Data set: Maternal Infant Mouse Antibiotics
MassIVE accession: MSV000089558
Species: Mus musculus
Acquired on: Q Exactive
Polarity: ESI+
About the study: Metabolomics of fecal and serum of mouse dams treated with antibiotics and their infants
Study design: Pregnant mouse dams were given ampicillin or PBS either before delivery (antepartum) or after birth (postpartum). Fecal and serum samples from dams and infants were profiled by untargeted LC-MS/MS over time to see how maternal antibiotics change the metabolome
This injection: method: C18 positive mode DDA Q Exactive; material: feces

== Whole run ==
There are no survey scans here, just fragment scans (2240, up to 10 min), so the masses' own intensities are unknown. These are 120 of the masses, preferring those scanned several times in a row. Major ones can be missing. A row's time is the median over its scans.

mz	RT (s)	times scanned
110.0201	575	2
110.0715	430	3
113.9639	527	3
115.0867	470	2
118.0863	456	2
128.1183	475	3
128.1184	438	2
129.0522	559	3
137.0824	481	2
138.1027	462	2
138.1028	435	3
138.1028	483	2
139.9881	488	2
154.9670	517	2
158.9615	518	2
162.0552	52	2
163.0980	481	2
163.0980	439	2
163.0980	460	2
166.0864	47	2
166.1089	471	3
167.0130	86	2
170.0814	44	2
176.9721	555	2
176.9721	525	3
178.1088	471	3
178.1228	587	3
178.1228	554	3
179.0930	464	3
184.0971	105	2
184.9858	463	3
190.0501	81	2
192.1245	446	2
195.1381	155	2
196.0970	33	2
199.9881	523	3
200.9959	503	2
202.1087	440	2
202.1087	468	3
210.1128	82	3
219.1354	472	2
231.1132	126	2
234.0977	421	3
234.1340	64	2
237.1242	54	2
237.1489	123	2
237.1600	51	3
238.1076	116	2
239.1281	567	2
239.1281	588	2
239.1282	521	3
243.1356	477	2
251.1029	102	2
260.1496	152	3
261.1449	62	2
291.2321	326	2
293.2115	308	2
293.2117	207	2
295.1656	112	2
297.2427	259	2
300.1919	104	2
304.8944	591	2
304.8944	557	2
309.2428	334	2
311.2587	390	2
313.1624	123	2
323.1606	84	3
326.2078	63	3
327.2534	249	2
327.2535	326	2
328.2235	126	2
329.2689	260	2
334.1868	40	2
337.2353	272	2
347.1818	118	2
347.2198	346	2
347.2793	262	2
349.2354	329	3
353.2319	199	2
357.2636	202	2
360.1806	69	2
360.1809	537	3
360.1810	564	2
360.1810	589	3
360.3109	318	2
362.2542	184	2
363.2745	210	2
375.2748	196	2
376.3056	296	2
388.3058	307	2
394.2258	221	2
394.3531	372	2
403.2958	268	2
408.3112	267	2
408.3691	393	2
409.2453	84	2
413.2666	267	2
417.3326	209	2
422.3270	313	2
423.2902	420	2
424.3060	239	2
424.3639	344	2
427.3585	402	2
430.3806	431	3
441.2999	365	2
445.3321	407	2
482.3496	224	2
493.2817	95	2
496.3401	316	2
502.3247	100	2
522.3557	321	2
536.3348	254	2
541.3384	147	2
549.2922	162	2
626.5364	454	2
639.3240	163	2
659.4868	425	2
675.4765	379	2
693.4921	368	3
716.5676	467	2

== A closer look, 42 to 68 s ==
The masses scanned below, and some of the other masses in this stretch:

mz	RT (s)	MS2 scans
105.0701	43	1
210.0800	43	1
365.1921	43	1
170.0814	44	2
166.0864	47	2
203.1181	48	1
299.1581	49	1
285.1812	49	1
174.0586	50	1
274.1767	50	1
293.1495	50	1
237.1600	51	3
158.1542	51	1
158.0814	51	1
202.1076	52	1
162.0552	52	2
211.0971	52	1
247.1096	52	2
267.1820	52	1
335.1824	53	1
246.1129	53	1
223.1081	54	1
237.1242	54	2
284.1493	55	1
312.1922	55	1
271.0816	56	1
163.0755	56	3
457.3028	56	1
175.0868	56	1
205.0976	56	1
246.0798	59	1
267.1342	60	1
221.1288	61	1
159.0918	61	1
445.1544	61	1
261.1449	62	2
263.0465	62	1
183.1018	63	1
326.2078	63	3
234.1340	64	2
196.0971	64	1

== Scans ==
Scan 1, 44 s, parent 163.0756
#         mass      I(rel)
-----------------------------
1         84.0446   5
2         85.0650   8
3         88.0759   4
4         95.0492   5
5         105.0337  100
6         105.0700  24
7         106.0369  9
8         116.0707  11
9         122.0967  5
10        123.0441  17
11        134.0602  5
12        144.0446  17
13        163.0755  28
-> Ion C10H11O2+, likely [M+H]+ of C10H10O2; structure open.
Ranked candidates for C10H10O2 [M+H]+: Allyl benzoate, C=CCOC(=O)c1ccccc1 0.34; 1-(7-methoxycyclohepta-1,3,4,6-tetraen-1-yl)ethanone, COC1=CC=C=CC=C1C(C)=O 0.09; Benzoylacetone, CC(=O)CC(=O)c1ccccc1 0.07; none of these 0.50
Peaks: 95.0492 = C6H7O+ loss of C4H4O; 105.0337 = C7H5O+ loss of C3H6O; 105.0700 = C8H9+ loss of C2H2O2; 123.0441 = C7H7O2+ loss of C3H4; 163.0755 = C10H11O2+ (precursor)

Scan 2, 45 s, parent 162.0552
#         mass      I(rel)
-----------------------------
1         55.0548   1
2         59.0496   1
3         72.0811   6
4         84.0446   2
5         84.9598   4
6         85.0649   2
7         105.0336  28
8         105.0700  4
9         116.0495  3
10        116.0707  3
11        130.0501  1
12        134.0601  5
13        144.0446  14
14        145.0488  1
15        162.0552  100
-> Composition C9H8NO2+; not identified further.
Peaks: 105.0336 = C7H5O+ loss of C2H3NO; 116.0495 = C8H6N+ loss of CH2O2; 134.0601 = C8H8NO+ loss of CO; 144.0446 = C9H6NO+ loss of H2O; 162.0552 = C9H8NO2+ (precursor)

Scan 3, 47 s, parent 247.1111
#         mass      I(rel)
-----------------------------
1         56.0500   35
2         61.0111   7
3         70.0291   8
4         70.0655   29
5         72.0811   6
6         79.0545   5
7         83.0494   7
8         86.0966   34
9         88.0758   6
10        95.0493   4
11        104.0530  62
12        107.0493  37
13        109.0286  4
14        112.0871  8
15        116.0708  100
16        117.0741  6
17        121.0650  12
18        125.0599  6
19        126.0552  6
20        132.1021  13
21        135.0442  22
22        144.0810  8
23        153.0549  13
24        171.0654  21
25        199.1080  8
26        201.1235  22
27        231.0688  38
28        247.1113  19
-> [M+H]+ of C10H18N2O3S; probably Methionylproline, CSCCC(N)C(=O)N1CCCC1C(=O)O or a near isomer. Class: Carboxylic acids and derivatives.
Peaks: 56.0500 = C3H6N+; 61.0111 = C2H5S+; 70.0291 = C3H4NO+; 70.0655 = C4H8N+; 72.0811 = C4H10N+; 79.0545 = C6H7+; 83.0494 = C5H7O+; 86.0966 = C5H12N+; 88.0758 = C4H10NO+; 95.0493 = C6H7O+; 104.0530 = C4H10NS+; 107.0493 = C7H7O+; 109.0286 = C6H5O2+; 116.0708 = C5H10NO2+; 121.0650 = C8H9O+; 125.0599 = C7H9O2+; 126.0552 = C6H8NO2+; 132.1021 = C6H14NO2+; 135.0442 = C8H7O2+; 144.0810 = C10H10N+; 153.0549 = C8H9O3+; 199.1080 = C9H15N2O3+ loss of CH4S; 201.1235 = C9H17N2O3+ loss of CH2S; 247.1113 = C10H19N2O3S+ (precursor)

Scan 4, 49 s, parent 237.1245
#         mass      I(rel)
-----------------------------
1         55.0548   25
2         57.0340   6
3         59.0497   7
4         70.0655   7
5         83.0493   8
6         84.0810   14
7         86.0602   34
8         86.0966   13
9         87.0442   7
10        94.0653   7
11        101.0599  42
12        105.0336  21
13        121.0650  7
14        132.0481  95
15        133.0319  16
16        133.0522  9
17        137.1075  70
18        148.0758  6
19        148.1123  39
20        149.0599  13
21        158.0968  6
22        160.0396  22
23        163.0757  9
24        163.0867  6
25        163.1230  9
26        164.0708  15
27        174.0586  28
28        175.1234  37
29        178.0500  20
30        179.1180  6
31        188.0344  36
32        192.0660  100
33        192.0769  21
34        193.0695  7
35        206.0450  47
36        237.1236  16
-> Ion formula probably C12H17N2O3+.
Peaks: 55.0548 = C4H7+; 57.0340 = C3H5O+; 59.0497 = C3H7O+; 70.0655 = C4H8N+; 83.0493 = C5H7O+; 84.0810 = C5H10N+; 86.0602 = C4H8NO+; 86.0966 = C5H12N+; 87.0442 = C4H7O2+; 94.0653 = C6H8N+; 101.0599 = C5H9O2+; 105.0336 = C7H5O+; 121.0650 = C8H9O+; 137.1075 = C8H13N2+; 148.0758 = C9H10NO+ loss of C3H7NO2; 148.1123 = C10H14N+ loss of C2H3NO3; 149.0599 = C9H9O2+ loss of C3H8N2O; 158.0968 = C11H12N+ loss of CH5NO3; 160.0396 = C9H6NO2+; 163.0757 = C10H11O2+ loss of C2H6N2O; 163.0867 = C9H11N2O+ loss of C3H6O2; 163.1230 = C10H15N2+ loss of C2H2O3; 164.0708 = C9H10NO2+ loss of C3H7NO; 175.1234 = C11H15N2+ loss of CH2O3; 178.0500 = C9H8NO3+ loss of C3H9N; 179.1180 = C10H15N2O+ loss of C2H2O2; 192.0660 = C10H10NO3+ loss of C2H7N; 237.1236 = C12H17N2O3+ (precursor)

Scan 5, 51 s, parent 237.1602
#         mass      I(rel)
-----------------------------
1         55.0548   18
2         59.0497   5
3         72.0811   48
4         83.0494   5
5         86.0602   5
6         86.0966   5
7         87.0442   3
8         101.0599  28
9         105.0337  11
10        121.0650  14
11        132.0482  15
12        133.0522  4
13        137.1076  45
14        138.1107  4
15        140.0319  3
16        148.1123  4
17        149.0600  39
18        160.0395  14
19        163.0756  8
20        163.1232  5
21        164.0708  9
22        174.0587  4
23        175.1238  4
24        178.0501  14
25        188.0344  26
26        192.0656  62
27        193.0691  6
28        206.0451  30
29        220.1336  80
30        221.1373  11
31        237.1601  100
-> Ion C13H21N2O2+, likely [M+H]+ of C13H20N2O2; structure open.
Ranked candidates for C13H20N2O2 [M+H]+: N-(4-aminobutyl)-3-(4-hydroxyphenyl)propanimidic acid, NCCCCNC(=O)CCc1ccc(O)cc1 0.22; N-(4-aminobutyl)-3-(2-hydroxyphenyl)propanamide, NCCCCNC(=O)CCc1ccccc1O 0.12; none of these 0.66
Peaks: 55.0548 = C4H7+; 59.0497 = C3H7O+; 72.0811 = C4H10N+; 83.0494 = C5H7O+; 86.0602 = C4H8NO+; 86.0966 = C5H12N+; 87.0442 = C4H7O2+; 101.0599 = C5H9O2+; 105.0337 = C7H5O+; 121.0650 = C8H9O+; 137.1076 = C8H13N2+; 148.1123 = C10H14N+ loss of C3H7NO2; 149.0600 = C9H9O2+ loss of C4H12N2; 163.0756 = C10H11O2+ loss of C3H10N2; 163.1232 = C10H15N2+ loss of C3H6O2; 164.0708 = C9H10NO2+ loss of C4H11N; 175.1238 = C11H15N2+ loss of C2H6O2; 220.1336 = C13H18NO2+ loss of NH3; 237.1601 = C13H21N2O2+ (precursor)

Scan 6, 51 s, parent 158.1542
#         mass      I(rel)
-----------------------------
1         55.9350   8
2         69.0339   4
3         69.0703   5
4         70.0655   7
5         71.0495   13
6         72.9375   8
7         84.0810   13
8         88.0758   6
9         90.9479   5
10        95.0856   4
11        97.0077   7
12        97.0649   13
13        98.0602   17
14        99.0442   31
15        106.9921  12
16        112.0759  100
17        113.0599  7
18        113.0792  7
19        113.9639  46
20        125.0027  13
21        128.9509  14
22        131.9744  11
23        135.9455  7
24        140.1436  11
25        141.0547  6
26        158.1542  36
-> Ion formula probably C9H20NO+. Much of the strong signal is not assigned to this ion.

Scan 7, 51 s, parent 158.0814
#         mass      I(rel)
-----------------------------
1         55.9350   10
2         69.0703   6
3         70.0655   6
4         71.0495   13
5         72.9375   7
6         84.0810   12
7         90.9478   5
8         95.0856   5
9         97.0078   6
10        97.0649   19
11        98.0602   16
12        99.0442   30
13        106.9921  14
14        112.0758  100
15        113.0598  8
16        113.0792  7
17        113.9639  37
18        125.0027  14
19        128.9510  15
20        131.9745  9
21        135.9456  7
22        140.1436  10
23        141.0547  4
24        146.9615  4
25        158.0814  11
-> Ion C7H12NO3+, likely [M+H]+ of C7H11NO3; structure open.
Peaks: 69.0703 = C5H9+ loss of C2H3NO3; 70.0655 = C4H8N+ loss of C3H4O3; 71.0495 = C4H7O+ loss of C3H5NO2; 84.0810 = C5H10N+ loss of C2H2O3; 97.0649 = C6H9O+ loss of CH3NO2; 98.0602 = C5H8NO+ loss of C2H4O2; 99.0442 = C5H7O2+ loss of C2H5NO; 112.0758 = C6H10NO+ loss of CH2O2; 113.0598 = C6H9O2+ loss of CH3NO; 141.0547 = C7H9O3+ loss of NH3; 158.0814 = C7H12NO3+ (precursor)

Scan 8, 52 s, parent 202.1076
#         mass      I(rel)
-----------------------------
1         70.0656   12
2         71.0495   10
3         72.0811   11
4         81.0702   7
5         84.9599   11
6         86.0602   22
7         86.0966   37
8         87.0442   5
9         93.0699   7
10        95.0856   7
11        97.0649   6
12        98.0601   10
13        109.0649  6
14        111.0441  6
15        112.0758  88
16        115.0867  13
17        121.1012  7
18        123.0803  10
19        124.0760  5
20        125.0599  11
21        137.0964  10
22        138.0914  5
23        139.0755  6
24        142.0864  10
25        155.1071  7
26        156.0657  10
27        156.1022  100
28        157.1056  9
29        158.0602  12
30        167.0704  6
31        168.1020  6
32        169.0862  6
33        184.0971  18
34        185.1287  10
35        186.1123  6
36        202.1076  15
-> Composition C9H16NO4+; not identified further.
Peaks: 70.0656 = C4H8N+; 71.0495 = C4H7O+; 72.0811 = C4H10N+; 81.0702 = C6H9+; 86.0602 = C4H8NO+; 86.0966 = C5H12N+; 87.0442 = C4H7O2+; 93.0699 = C7H9+; 95.0856 = C7H11+; 97.0649 = C6H9O+; 98.0601 = C5H8NO+; 109.0649 = C7H9O+ loss of C2H7NO3; 111.0441 = C6H7O2+ loss of C3H9NO2; 112.0758 = C6H10NO+ loss of C3H6O3; 123.0803 = C8H11O+ loss of CH5NO3; 124.0760 = C7H10NO+ loss of C2H6O3; 125.0599 = C7H9O2+ loss of C2H7NO2; 138.0914 = C8H12NO+ loss of CH2O2 + H2O; 139.0755 = C8H11O2+ loss of CH5NO2; 142.0864 = C7H12NO2+ loss of C2H4O2; 156.0657 = C7H10NO3+ loss of C2H6O; 156.1022 = C8H14NO2+ loss of CH2O2; 167.0704 = C9H11O3+ loss of H2O + NH3; 184.0971 = C9H14NO3+ loss of H2O; 202.1076 = C9H16NO4+ (precursor)

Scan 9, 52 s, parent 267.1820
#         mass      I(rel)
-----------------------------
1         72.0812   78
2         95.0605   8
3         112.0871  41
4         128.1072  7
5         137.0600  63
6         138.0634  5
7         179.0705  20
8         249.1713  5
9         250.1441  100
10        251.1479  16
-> Ion C13H23N4O2+, likely [M+H]+ of C13H22N4O2; structure open. Class: Carboxylic acids and derivatives.
Ranked candidates for C13H22N4O2 [M+H]+: CC(=O)NC(CC(C)C)C(=O)NCCc1cnc[nH]1 (in silico) 0.05; CCC(=O)NC(C(=O)NCCc1cnc[nH]1)C(C)C (in silico) 0.03; CCC(C)C(NC(C)=O)C(=O)NCCc1cnc[nH]1 (in silico) 0.03; none of these 0.89
Peaks: 72.0812 = C4H10N+; 95.0605 = C5H7N2+; 112.0871 = C5H10N3+; 128.1072 = C7H14NO+; 137.0600 = C8H9O2+; 249.1713 = C13H21N4O+ loss of H2O

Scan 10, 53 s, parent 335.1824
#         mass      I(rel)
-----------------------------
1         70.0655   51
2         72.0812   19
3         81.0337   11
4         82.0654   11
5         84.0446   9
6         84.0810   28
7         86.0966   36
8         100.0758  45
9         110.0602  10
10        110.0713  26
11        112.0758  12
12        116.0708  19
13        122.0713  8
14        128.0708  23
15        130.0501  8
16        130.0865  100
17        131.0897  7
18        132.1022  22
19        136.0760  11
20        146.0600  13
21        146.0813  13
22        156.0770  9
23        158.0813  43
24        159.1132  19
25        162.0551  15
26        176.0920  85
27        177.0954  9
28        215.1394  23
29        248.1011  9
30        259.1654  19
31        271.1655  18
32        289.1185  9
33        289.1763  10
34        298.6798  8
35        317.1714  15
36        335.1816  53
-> Ion C14H27N2O7+, likely [M+H]+ of C14H26N2O7; structure open. Class: Carboxylic acids and derivatives.
Peaks: 70.0655 = C4H8N+; 72.0812 = C4H10N+; 81.0337 = C5H5O+; 82.0654 = C5H8N+; 84.0446 = C4H6NO+; 84.0810 = C5H10N+; 86.0966 = C5H12N+; 100.0758 = C5H10NO+; 110.0602 = C6H8NO+; 112.0758 = C6H10NO+; 116.0708 = C5H10NO2+; 128.0708 = C6H10NO2+; 130.0501 = C5H8NO3+; 130.0865 = C6H12NO2+; 132.1022 = C6H14NO2+; 136.0760 = C8H10NO+; 146.0600 = C9H8NO+; 146.0813 = C6H12NO3+; 158.0813 = C7H12NO3+; 159.1132 = C7H15N2O2+; 162.0551 = C9H8NO2+; 176.0920 = C7H14NO4+; 215.1394 = C10H19N2O3+; 259.1654 = C12H23N2O4+ loss of C2H4O3; 271.1655 = C13H23N2O4+ loss of CH2O2 + H2O; 289.1763 = C13H25N2O5+ loss of CH2O2; 317.1714 = C14H25N2O6+ loss of H2O; 335.1816 = C14H27N2O7+ (precursor)

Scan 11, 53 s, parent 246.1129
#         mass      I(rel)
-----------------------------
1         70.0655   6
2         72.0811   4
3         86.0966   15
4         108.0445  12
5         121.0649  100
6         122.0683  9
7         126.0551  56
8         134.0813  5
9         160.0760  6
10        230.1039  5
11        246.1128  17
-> Composition C14H16NO3+; not identified further.
Peaks: 70.0655 = C4H8N+; 72.0811 = C4H10N+; 108.0445 = C6H6NO+; 121.0649 = C8H9O+; 126.0551 = C6H8NO2+; 160.0760 = C10H10NO+ loss of C4H6O2; 246.1128 = C14H16NO3+ (precursor)

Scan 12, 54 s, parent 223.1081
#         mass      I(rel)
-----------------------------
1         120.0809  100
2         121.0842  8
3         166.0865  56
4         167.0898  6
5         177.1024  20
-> Neutral formula C11H14N2O3 ([M+H]+); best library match Glycyl-L-phenylalanine, SMILES NCC(=O)NC(Cc1ccccc1)C(=O)O. Stereochemistry is not determined. (Organic acids and derivatives / Carboxylic acids and derivatives).
Peaks: 120.0809 = C8H10N+ phenylalanine immonium; 166.0865 = C9H12NO2+ (*NC(Cc1ccccc1)C(=O)O); 177.1024 = C10H13N2O+ loss of CH2O2

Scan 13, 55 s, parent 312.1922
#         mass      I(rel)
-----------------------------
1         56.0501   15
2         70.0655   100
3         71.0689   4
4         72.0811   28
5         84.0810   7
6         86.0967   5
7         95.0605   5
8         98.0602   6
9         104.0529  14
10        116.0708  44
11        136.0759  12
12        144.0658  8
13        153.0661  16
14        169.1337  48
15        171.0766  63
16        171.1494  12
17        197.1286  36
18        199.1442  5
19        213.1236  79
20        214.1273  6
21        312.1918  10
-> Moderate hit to Val-pro-pro, C(=O)(C(N)C(C)C)N1CCCC1C(=O)N1CCCC1C(=O)O; C15H25N3O4 as [M+H]+. The formula is firmer than the structure. Class: Organic Polymers > Polypeptides.
Peaks: 70.0655 = C4H8N+; 72.0811 = C4H10N+; 116.0708 = C5H10NO2+; 169.1337 = C9H17N2O+; 197.1286 = C10H17N2O2+; 213.1236 = C10H17N2O3+ loss of C5H9NO; 312.1918 = C15H26N3O4+ (precursor)

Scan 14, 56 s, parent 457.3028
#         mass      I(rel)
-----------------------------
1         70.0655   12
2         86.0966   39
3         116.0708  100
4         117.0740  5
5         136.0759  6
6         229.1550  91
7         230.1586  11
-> Composition C22H41N4O6+; not identified further. Class: Carboxylic acids and derivatives.
Peaks: 70.0655 = C4H8N+; 86.0966 = C5H12N+; 116.0708 = C5H10NO2+; 136.0759 = C8H10NO+; 229.1550 = C11H21N2O3+

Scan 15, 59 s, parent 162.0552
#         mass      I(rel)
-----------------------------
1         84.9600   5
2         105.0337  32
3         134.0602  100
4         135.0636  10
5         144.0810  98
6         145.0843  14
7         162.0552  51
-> Composition C9H8NO2+; not identified further.
Peaks: 105.0337 = C7H5O+ loss of C2H3NO; 134.0602 = C8H8NO+ loss of CO; 162.0552 = C9H8NO2+ (precursor)

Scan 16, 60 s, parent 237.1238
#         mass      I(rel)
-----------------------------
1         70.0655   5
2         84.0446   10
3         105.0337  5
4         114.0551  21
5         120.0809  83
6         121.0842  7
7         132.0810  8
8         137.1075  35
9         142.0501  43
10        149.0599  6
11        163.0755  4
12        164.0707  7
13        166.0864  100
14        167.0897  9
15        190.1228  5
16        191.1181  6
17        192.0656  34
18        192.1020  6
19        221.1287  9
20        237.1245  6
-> [M+H]+ of C12H16N2O3; a weak lead is Ala-phe, CC(N)C(=O)NC(Cc1ccccc1)C(=O)O or something close to it. Class: Carboxylic acids and derivatives.
Ranked candidates for C12H16N2O3 [M+H]+: Ala-phe, CC(N)C(=O)NC(Cc1ccccc1)C(=O)O 0.10; none of these 0.90
Peaks: 70.0655 = C4H8N+; 84.0446 = C4H6NO+; 105.0337 = C7H5O+; 114.0551 = C5H8NO2+; 120.0809 = C8H10N+; 132.0810 = C9H10N+; 137.1075 = C8H13N2+; 142.0501 = C6H8NO3+ loss of C6H9N; 149.0599 = C9H9O2+ loss of C3H8N2O; 163.0755 = C10H11O2+ loss of C2H6N2O; 164.0707 = C9H10NO2+ loss of C3H7NO; 166.0864 = C9H12NO2+ loss of C3H5NO; 191.1181 = C11H15N2O+ loss of CH2O2; 192.0656 = C10H10NO3+ loss of C2H7N; 192.1020 = C11H14NO2+ loss of CH3NO; 237.1245 = C12H17N2O3+ (precursor)

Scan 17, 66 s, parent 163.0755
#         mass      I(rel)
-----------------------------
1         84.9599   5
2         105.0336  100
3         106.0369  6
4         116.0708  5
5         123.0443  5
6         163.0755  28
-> Ion C10H11O2+, likely [M+H]+ of C10H10O2; structure open.
Ranked candidates for C10H10O2 [M+H]+: Allyl benzoate, C=CCOC(=O)c1ccccc1 0.25; Benzoylacetone, CC(=O)CC(=O)c1ccccc1 0.17; 3-methyl-2,4-benzodioxepine, CC1OC=c2ccccc2=CO1 0.11; none of these 0.47
Peaks: 105.0336 = C7H5O+ loss of C3H6O; 123.0443 = C7H7O2+ loss of C3H4; 163.0755 = C10H11O2+ (precursor)

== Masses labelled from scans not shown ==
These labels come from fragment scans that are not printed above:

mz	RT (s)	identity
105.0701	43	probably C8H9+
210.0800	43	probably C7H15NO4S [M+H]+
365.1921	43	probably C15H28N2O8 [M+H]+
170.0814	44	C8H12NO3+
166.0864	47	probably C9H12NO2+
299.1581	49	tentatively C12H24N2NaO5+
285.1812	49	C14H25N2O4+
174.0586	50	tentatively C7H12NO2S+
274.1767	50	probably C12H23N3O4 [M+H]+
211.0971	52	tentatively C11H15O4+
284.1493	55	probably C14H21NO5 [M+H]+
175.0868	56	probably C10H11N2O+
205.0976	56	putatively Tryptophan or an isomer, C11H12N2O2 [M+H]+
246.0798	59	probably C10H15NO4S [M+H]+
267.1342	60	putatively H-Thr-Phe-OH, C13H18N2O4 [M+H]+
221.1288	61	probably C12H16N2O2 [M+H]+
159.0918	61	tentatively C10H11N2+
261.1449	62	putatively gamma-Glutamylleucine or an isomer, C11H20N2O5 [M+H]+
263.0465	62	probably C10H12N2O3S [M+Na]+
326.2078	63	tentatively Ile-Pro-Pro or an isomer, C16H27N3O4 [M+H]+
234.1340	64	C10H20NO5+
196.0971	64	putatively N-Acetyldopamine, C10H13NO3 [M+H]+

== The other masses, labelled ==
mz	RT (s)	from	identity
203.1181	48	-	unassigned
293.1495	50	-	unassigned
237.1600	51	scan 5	probably C13H20N2O2 [M+H]+
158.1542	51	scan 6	tentatively C9H20NO+ (the spectrum may be mixed)
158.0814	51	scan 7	probably C7H11NO3 [M+H]+
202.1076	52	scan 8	C9H16NO4+
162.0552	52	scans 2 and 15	C9H8NO2+
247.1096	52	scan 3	likely Methionylproline or an isomer, C10H18N2O3S [M+H]+
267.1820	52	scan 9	probably C13H22N4O2 [M+H]+
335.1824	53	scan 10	probably C14H26N2O7 [M+H]+
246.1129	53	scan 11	C14H16NO3+
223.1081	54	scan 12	putatively Glycyl-L-phenylalanine, C11H14N2O3 [M+H]+
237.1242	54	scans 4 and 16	tentatively Ala-phe or an isomer, C12H16N2O3 [M+H]+
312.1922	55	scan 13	tentatively Val-pro-pro or an isomer, C15H25N3O4 [M+H]+
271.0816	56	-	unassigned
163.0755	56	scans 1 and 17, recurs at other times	probably C10H10O2 [M+H]+ (perhaps background, or a peak's tail)
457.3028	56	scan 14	C22H41N4O6+
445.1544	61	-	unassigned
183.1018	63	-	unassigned